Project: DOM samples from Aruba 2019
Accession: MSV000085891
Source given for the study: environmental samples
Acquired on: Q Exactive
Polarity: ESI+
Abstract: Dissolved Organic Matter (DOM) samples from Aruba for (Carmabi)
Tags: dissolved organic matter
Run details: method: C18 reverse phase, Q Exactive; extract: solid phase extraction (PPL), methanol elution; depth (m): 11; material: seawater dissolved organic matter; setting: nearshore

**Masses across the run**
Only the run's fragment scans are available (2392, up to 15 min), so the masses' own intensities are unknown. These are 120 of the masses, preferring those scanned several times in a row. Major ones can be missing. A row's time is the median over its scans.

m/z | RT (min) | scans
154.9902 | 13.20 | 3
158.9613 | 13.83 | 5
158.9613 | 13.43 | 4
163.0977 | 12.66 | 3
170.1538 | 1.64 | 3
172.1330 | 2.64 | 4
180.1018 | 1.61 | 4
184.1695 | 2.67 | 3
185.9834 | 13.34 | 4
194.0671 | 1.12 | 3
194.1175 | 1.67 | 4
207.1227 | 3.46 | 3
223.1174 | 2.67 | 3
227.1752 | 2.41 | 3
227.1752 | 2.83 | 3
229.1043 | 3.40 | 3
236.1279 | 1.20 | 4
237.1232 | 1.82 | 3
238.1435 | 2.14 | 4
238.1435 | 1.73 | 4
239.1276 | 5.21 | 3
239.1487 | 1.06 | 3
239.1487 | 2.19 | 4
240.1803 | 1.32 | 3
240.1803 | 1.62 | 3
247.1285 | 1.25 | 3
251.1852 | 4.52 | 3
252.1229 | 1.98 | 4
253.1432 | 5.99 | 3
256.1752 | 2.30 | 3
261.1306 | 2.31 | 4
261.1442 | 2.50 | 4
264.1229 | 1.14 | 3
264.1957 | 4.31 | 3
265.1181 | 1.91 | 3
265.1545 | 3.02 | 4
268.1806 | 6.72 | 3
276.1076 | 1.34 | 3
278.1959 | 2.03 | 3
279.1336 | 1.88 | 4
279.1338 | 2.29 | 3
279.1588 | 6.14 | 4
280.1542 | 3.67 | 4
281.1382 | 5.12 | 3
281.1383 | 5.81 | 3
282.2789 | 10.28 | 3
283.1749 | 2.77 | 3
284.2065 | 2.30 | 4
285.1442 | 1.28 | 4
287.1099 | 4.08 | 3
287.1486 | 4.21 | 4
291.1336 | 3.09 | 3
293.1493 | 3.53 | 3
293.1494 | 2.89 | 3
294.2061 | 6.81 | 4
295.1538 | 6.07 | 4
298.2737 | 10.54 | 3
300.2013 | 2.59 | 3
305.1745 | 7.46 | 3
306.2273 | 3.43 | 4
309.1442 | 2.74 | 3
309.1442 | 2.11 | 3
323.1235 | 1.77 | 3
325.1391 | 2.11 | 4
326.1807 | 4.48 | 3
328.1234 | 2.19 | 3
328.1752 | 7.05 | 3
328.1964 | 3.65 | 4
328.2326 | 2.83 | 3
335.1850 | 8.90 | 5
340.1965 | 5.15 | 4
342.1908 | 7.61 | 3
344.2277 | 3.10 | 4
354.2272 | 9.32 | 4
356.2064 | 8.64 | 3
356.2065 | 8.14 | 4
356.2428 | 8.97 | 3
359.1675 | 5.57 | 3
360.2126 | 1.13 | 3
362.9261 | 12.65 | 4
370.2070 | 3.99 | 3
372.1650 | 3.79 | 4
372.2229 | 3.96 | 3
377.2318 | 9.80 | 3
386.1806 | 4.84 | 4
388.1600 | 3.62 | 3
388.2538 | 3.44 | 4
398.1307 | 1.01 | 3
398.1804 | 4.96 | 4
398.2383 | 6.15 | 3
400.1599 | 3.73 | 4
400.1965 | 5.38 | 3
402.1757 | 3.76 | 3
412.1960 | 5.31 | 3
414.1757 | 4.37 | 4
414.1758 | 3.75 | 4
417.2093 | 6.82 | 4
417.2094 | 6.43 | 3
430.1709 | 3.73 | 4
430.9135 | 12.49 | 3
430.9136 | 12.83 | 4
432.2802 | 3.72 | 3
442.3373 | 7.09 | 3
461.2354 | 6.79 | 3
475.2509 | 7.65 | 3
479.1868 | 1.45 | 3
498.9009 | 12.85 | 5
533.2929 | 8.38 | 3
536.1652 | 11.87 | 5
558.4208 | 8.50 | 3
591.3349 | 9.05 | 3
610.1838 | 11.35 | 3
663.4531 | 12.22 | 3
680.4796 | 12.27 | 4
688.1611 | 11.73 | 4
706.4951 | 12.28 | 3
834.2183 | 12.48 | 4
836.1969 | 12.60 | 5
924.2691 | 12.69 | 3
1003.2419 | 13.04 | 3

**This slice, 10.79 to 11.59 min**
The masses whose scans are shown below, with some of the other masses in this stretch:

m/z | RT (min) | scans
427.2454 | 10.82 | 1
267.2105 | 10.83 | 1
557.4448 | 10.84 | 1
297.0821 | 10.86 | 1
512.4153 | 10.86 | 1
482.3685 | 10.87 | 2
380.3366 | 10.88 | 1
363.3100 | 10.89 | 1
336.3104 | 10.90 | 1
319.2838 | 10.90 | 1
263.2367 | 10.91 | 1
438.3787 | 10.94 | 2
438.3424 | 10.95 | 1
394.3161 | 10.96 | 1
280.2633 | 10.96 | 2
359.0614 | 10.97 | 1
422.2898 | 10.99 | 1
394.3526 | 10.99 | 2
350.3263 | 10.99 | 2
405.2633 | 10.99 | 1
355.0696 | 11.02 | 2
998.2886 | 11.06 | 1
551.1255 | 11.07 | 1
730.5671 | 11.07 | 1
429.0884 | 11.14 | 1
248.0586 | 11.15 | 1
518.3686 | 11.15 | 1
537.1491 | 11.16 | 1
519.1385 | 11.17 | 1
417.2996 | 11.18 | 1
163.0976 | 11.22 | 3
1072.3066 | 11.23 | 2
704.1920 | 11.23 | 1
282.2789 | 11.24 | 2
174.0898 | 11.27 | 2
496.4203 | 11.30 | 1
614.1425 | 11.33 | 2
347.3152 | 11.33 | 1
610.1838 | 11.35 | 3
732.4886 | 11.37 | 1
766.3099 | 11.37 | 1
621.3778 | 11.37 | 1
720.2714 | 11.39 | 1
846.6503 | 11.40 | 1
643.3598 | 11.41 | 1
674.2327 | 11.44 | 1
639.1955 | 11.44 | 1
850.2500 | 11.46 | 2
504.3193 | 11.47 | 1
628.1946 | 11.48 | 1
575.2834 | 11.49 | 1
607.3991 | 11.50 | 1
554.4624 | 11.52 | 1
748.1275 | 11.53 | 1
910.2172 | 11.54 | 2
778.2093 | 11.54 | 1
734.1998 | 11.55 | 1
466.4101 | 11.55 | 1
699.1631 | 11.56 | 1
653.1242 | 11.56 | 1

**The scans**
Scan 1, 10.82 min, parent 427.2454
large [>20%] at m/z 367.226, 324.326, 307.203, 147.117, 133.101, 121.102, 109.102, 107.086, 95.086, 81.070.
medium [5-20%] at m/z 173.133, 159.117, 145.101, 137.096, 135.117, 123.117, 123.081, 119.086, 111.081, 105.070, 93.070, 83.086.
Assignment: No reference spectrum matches. No confident formula. Neutral losses: C2H4O2 to 367.226. By mass alone: 173.133 C13H17+, 159.117 C12H15+, 147.117 C11H15+, 145.101 C11H13+, 137.096 C9H13O+, 135.117 C10H15+, 133.101 C10H13+, 123.117 C9H15+, 123.081 C8H11O+, 121.102 C9H13+, 119.086 C9H11+, 111.081 C7H11O+, 109.102 C8H13+, 107.086 C8H11+, 105.070 C8H9+, 95.086 C7H11+, 93.070 C7H9+, 83.086 C6H11+.

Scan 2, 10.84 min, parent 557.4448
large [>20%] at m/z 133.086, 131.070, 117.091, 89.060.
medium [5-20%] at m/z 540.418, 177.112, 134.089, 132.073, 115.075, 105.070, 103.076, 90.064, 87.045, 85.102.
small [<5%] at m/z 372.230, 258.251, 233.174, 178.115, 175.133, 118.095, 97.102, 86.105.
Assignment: [M+NH4]+ of C28H58O9; a weak lead is Octaethylene glycol monododecyl ether, CCCCCCCCCCCCOCCOCCOCCOCCOCCOCCOCCOCCO or something close to it. What was isolated is the M+1 isotope of that ion. (p = 0.53)

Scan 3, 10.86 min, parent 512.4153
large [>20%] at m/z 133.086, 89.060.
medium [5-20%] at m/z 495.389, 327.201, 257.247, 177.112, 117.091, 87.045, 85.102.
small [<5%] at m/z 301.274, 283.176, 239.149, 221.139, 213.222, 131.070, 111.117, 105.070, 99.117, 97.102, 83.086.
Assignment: [M+NH4]+ of C26H54O8; a weak lead is Dodecylheptaglycol, CCCCCCCCCCCCOCCOCCOCCOCCOCCOCCOCCO or something close to it. (p = 0.54). Likely class: Organooxygen compounds.
Assigned peaks: 495.389 C26H55O8+ (NH3 lost); 327.201 C14H31O8+; 257.247 C16H33O2+; 177.112 C8H17O4+; 133.086 C6H13O3+; 117.091 C6H13O2+; 97.102 C7H13+; 89.060 C4H9O2+; 87.045 C4H7O2+; 85.102 C6H13+

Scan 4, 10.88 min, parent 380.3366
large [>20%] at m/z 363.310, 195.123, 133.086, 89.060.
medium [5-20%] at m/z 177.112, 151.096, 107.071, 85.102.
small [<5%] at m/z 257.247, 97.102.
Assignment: Likely 3,6,9,12-Tetraoxatetracosan-1-ol, CCCCCCCCCCCCOCCOCCOCCOCCO or a close isomer (C20H42O5, [M+NH4]+). (p = 0.83). Likely class: Organooxygen compounds.
Assigned peaks: 363.310 C20H43O5+ (NH3 lost); 195.123 C8H19O5+; 151.096 C6H15O4+; 107.071 C4H11O3+; 85.102 C6H13+

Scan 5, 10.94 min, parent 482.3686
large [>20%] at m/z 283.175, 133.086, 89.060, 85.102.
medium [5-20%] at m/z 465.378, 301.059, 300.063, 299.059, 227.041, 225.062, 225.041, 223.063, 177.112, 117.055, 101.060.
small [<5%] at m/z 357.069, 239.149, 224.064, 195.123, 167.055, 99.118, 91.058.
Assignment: Ion C24H52NO8+, likely [M+NH4]+ of C24H48O8; structure open. (p = 0.82).
Assigned peaks: 283.175 C12H27O7+; 195.123 C8H19O5+; 177.112 C8H17O4+; 133.086 C6H13O3+; 117.055 C5H9O3+; 101.060 C5H9O2+; 89.060 C4H9O2+; 85.102 C6H13+

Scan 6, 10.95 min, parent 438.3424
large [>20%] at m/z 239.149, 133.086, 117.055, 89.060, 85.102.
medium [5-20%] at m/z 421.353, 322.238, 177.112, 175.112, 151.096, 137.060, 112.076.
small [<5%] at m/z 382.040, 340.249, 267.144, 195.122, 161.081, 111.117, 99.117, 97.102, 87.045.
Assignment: Tentative composition C22H48NO7+. (p = 0.53).
Assigned peaks: 340.249 C19H34NO4+; 322.238 C19H32NO3+; 239.149 C10H23O6+; 177.112 C8H17O4+; 175.112 C12H15O+; 151.096 C6H15O4+; 137.060 C8H9O2+; 133.086 C6H13O3+; 117.055 C5H9O3+; 89.060 C4H9O2+; 85.102 C6H13+

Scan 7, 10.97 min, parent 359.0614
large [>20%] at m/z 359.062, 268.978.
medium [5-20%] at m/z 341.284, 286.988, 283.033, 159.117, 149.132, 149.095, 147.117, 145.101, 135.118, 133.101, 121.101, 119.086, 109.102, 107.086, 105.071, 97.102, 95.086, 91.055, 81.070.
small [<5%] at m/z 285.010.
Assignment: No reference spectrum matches. No confident formula. By mass alone: 149.132 C11H17+, 133.101 C10H13+, 121.101 C9H13+, 119.086 C9H11+, 109.102 C8H13+, 107.086 C8H11+, 97.102 C7H13+, 95.086 C7H11+, 91.055 C7H7+, 81.070 C6H9+. Commonly read as 91.055 (benzyl or tropylium), though other structures fit.

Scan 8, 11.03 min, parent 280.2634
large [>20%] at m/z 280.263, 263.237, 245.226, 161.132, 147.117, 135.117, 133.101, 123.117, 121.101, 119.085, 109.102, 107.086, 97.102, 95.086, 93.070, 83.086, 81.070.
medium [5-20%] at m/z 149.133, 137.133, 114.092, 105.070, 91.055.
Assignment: Probably FA 18:2 amide, C18H33NO, as [M+H]+. (p = 0.79).
Assigned peaks: 280.263 C18H34NO+ precursor; 263.237 C18H31O+ (NH3 lost); 245.226 C18H29+ (H2O + NH3 lost); 149.133 C11H17+; 147.117 C11H15+; 137.133 C10H17+; 135.117 C10H15+; 133.101 C10H13+; 123.117 C9H15+; 121.101 C9H13+; 119.085 C9H11+; 114.092 C6H12NO+; 109.102 C8H13+; 107.086 C8H11+; 105.070 C8H9+; 97.102 C7H13+; 95.086 C7H11+; 93.070 C7H9+; 91.055 C7H7+; 83.086 C6H11+; 81.070 C6H9+

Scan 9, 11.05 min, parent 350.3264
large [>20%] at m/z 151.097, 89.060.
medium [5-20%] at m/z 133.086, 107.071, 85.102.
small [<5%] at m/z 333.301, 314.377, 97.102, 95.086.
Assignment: [M+NH4]+ of C19H40O4; a weak lead is 2-[2-(2-tridecoxyethoxy)ethoxy]ethanol, CCCCCCCCCCCCCOCCOCCOCCO or something close to it. (p = 0.56).
Assigned peaks: 151.097 C6H15O4+; 107.071 C4H11O3+; 85.102 C6H13+

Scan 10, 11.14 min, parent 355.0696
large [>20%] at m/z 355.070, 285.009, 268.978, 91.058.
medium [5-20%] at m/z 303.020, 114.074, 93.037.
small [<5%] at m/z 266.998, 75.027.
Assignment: Reads as siloxane background ion. (p = 0.95)

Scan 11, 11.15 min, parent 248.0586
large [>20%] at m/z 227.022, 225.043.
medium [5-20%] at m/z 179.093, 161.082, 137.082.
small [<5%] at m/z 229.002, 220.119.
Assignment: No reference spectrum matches. No confident formula. By mass alone: 161.082 C8H9N4+.

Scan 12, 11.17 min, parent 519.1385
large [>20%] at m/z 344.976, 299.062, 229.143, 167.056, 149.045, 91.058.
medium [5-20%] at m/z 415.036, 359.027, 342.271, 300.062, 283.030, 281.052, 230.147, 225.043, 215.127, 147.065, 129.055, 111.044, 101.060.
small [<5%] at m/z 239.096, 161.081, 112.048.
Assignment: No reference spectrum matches. No confident formula. By mass alone: 149.045 C5H9O5+, 129.055 C6H9O3+, 111.044 C6H7O2+, 101.060 C5H9O2+.

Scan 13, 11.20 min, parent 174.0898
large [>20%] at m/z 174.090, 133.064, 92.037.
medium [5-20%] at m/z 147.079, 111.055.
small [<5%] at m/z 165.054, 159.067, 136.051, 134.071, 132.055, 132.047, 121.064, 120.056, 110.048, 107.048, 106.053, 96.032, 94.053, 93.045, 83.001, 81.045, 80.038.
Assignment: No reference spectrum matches. No confident formula. Neutral losses: HCN to 147.079. By mass alone: 134.071 C7H8N3+, 132.055 C7H6N3+.

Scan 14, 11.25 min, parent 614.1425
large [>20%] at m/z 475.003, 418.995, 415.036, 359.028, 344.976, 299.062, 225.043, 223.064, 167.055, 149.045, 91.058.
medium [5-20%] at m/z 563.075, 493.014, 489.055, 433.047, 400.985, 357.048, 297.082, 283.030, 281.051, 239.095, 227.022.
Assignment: Reads as siloxane background ion. (p = 0.95)

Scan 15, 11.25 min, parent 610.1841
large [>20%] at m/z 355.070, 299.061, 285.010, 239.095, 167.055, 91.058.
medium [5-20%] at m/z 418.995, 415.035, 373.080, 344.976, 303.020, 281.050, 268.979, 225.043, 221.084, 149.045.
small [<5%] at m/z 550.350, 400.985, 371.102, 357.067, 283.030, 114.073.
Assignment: Reads as siloxane background ion. (p = 0.95)

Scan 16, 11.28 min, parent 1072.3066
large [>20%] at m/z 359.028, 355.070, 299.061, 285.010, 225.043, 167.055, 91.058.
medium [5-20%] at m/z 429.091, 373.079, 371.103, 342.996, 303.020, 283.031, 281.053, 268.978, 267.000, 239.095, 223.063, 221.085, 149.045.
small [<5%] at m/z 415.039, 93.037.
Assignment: Reads as siloxane background ion. (p = 0.95)

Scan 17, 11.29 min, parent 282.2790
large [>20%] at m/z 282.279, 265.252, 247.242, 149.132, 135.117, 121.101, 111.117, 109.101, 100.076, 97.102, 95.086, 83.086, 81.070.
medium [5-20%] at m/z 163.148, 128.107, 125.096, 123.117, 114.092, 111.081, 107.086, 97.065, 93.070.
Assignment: Tentatively the lipid FA 18:1 amide (C18H35NO, [M+H]+). (p = 0.64).
Assigned peaks: 282.279 C18H36NO+ precursor; 265.252 C18H33O+ (NH3 lost); 247.242 C18H31+ (H2O + NH3 lost); 149.132 C11H17+; 135.117 C10H15+; 128.107 C7H14NO+; 125.096 C8H13O+; 123.117 C9H15+; 121.101 C9H13+; 114.092 C6H12NO+; 111.117 C8H15+; 111.081 C7H11O+; 109.101 C8H13+; 107.086 C8H11+; 100.076 C5H10NO+; 97.102 C7H13+; 97.065 C6H9O+; 95.086 C7H11+; 93.070 C7H9+; 83.086 C6H11+; 81.070 C6H9+

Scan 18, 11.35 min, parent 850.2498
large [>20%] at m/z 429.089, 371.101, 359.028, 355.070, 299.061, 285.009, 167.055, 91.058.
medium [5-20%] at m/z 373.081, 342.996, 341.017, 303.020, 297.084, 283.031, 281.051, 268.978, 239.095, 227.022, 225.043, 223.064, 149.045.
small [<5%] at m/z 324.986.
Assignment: Reads as siloxane background ion. (p = 0.95)

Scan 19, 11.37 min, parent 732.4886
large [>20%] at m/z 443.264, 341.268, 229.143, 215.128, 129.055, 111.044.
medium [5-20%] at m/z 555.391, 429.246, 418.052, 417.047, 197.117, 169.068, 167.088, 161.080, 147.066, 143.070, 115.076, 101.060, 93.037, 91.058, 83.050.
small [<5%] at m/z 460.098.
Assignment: Tentative composition C38H70NO12+. (p = 0.51).
Assigned peaks: 555.391 C31H55O8+; 443.264 C23H39O8+; 341.268 C20H37O4+; 229.143 C12H21O4+; 215.128 C11H19O4+; 197.117 C11H17O3+; 161.080 C7H13O4+; 147.066 C6H11O4+; 143.070 C7H11O3+; 129.055 C6H9O3+; 115.076 C6H11O2+; 111.044 C6H7O2+; 101.060 C5H9O2+; 83.050 C5H7O+

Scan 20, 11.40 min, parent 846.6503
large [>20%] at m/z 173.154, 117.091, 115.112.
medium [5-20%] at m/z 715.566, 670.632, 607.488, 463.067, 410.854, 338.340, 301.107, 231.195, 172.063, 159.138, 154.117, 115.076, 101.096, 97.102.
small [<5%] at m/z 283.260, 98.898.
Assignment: Ion C43H92NO14+, likely [M+NH4]+ of C43H88O14; structure open. (p = 0.82). Likely class: Organooxygen compounds.
Structure candidates for C43H88O14 [M+NH4]+, most likely first: CCCCOCC(C)OCC(C)OCC(C)OCC(C)OCC(C)OCC(C)OCC(C)OCC(C)OCC(C)OCC(C)OCC(C)OCC(C)OCC(C)O (in silico), p=17%; CCCCOC(C)COC(C)COC(C)COC(C)COC(C)COC(C)COC(C)COC(C)COC(C)COC(C)COC(C)COC(C)COC(C)CO, p=9%; other, p=74%
Assigned peaks: 301.107 C17H17O5+; 231.195 C13H27O3+; 173.154 C10H21O2+; 159.138 C9H19O2+; 117.091 C6H13O2+; 115.112 C7H15O+; 115.076 C6H11O2+; 101.096 C6H13O+; 97.102 C7H13+

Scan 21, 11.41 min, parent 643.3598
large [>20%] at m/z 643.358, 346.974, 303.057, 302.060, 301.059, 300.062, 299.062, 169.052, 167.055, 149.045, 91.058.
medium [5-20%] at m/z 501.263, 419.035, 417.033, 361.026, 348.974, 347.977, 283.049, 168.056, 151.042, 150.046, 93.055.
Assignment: Tentative composition C38H52NaO7+. This ion alone may not settle the call. Some main peaks are unassigned, so the spectrum may be mixed.

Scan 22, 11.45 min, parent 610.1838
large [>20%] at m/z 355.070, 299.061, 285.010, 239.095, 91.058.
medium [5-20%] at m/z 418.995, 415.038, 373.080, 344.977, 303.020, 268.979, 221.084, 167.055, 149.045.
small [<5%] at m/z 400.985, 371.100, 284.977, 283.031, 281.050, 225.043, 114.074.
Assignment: Reads as siloxane background ion. (p = 0.95)

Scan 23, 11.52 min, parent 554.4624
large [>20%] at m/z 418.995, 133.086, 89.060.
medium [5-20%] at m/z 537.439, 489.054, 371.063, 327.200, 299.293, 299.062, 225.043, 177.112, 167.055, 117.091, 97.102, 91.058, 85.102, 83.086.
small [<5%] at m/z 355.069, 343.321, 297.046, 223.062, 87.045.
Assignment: [M+NH4]+ of C29H60O8; a weak lead is CCCCCCCCCCCCCCCOCCOCCOCCOCCOCCOCCOCCO or something close to it. (p = 0.51).
Structure candidates for C29H60O8 [M+NH4]+, most likely first: CCCCCCCCCCCCCCCOCCOCCOCCOCCOCCOCCOCCO, p=42%; other, p=58%
Assigned peaks: 167.055 C5H11O6+; 117.091 C6H13O2+; 97.102 C7H13+; 87.045 C4H7O2+; 85.102 C6H13+; 83.086 C6H11+

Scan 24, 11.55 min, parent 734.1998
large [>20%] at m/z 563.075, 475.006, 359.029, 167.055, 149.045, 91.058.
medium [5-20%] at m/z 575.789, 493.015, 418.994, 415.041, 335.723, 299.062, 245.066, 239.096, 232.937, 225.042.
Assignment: Reads as siloxane background ion. (p = 0.95)

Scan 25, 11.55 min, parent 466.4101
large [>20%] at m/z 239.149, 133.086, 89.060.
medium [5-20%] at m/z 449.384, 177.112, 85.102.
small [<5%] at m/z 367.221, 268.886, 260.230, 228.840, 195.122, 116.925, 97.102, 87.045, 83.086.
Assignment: [M+NH4]+ of C25H52O6; a weak lead is CCCCCCCCCCCCCCCOCCOCCOCCOCCOCCO or something close to it. (p = 0.53).
Assigned peaks: 449.384 C25H53O6+ (NH3 lost); 239.149 C10H23O6+; 85.102 C6H13+; 83.086 C6H11+

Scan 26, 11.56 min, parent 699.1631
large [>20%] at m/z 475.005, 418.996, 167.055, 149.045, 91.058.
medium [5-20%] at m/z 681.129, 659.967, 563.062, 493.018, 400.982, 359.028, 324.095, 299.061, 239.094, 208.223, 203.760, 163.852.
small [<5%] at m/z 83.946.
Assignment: Reads as siloxane background ion. (p = 0.95)

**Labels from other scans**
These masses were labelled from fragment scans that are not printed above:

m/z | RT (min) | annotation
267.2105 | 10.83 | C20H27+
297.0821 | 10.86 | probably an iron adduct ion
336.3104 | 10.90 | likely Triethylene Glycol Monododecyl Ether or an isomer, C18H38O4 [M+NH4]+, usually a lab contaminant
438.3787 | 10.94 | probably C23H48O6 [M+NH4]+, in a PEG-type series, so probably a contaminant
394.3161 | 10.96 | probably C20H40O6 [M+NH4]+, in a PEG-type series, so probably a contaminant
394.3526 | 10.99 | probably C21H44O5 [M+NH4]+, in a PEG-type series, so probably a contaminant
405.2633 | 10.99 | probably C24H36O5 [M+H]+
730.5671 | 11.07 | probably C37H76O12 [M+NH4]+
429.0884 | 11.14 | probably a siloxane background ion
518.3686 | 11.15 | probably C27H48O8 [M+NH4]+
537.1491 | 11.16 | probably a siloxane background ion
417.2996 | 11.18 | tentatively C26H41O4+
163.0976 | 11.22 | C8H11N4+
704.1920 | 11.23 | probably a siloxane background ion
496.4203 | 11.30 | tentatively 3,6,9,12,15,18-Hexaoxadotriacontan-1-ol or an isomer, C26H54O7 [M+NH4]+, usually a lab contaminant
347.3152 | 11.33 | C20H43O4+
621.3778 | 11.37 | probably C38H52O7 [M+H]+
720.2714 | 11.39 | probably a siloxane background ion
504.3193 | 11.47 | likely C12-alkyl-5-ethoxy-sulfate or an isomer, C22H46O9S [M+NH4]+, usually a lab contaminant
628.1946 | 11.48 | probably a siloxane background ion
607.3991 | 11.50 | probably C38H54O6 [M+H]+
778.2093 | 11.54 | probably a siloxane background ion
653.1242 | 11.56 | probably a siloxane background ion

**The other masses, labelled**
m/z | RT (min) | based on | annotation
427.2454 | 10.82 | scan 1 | no label
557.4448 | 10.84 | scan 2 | perhaps an isotope peak of C28H62NO9+
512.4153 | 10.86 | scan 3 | tentatively Dodecylheptaglycol or an isomer, C26H54O8 [M+NH4]+, usually a lab contaminant
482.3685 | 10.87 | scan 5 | probably C24H48O8 [M+NH4]+, in a PEG-type series, so probably a contaminant
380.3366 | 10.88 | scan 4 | likely 3,6,9,12-Tetraoxatetracosan-1-ol or an isomer, C20H42O5 [M+NH4]+, usually a lab contaminant
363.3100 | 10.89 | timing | probably [M+H]+ of the molecule that gives 380.3366 (likely 3,6,9,12-Tetraoxatetracosan-1-ol or an isomer), usually a lab contaminant
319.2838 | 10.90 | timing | probably [M+H]+ of the molecule that gives 336.3104 (likely Triethylene Glycol Monododecyl Ether or an isomer), usually a lab contaminant
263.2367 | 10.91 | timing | probably [M+H-NH3]+ of the molecule that gives 280.2633 (likely FA 18:2 amide)
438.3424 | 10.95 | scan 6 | tentatively C22H48NO7+, in a PEG-type series, so probably a contaminant
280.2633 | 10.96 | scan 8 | likely FA 18:2 amide, C18H33NO [M+H]+
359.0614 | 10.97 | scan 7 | no label
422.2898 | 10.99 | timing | probably [M+NH4]+ of the molecule that gives 405.2633 (C24H36O5)
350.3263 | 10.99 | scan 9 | tentatively 2-[2-(2-tridecoxyethoxy)ethoxy]ethanol or an isomer, C19H40O4 [M+NH4]+, usually a lab contaminant
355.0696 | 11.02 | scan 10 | probably a siloxane background ion
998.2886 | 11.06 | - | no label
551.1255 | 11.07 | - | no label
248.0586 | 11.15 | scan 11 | no label
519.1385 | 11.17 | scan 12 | no label
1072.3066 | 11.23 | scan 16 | probably a siloxane background ion
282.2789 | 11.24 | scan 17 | tentatively FA 18:1 amide, C18H35NO [M+H]+, usually a lab contaminant
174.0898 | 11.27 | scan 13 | no label
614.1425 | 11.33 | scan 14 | probably a siloxane background ion
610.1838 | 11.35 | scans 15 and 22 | probably a siloxane background ion
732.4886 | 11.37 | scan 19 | tentatively C38H70NO12+
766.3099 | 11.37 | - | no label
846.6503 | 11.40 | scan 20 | probably C43H88O14 [M+NH4]+
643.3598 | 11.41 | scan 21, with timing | probably [M+Na]+ of the molecule that gives 621.3778 (C38H52O7)
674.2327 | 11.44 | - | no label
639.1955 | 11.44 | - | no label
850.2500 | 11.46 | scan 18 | probably a siloxane background ion
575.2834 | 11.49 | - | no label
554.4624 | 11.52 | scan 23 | tentatively CCCCCCCCCCCCCCCOCCOCCOCCOCCOCCOCCOCCO or an isomer, C29H60O8 [M+NH4]+, usually a lab contaminant
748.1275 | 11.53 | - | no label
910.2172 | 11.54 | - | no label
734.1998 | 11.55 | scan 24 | probably a siloxane background ion
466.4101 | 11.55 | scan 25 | tentatively CCCCCCCCCCCCCCCOCCOCCOCCOCCOCCO or an isomer, C25H52O6 [M+NH4]+, usually a lab contaminant
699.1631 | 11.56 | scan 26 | probably a siloxane background ion

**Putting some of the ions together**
- At 10.88 min, 2 masses probably come from one molecule, likely 3,6,9,12-Tetraoxatetracosan-1-ol or an isomer (C20H42O5), usually a lab contaminant: 380.3366 [M+NH4]+ and 363.3100 [M+H]+.
- At 10.90 min, 2 masses probably come from one molecule, likely Triethylene Glycol Monododecyl Ether or an isomer (C18H38O4), usually a lab contaminant: 336.3104 [M+NH4]+ and 319.2838 [M+H]+.
- At 10.96 min, 2 masses probably come from one molecule, likely FA 18:2 amide (C18H33NO): 280.2633 [M+H]+ and 263.2367 [M+H-NH3]+.
- At 10.99 min, 2 masses probably come from one molecule, C24H36O5: 405.2633 [M+H]+ and 422.2898 [M+NH4]+.
- At 11.37 min, 2 masses probably come from one molecule, C38H52O7: 621.3778 [M+H]+ and 643.3598 [M+Na]+.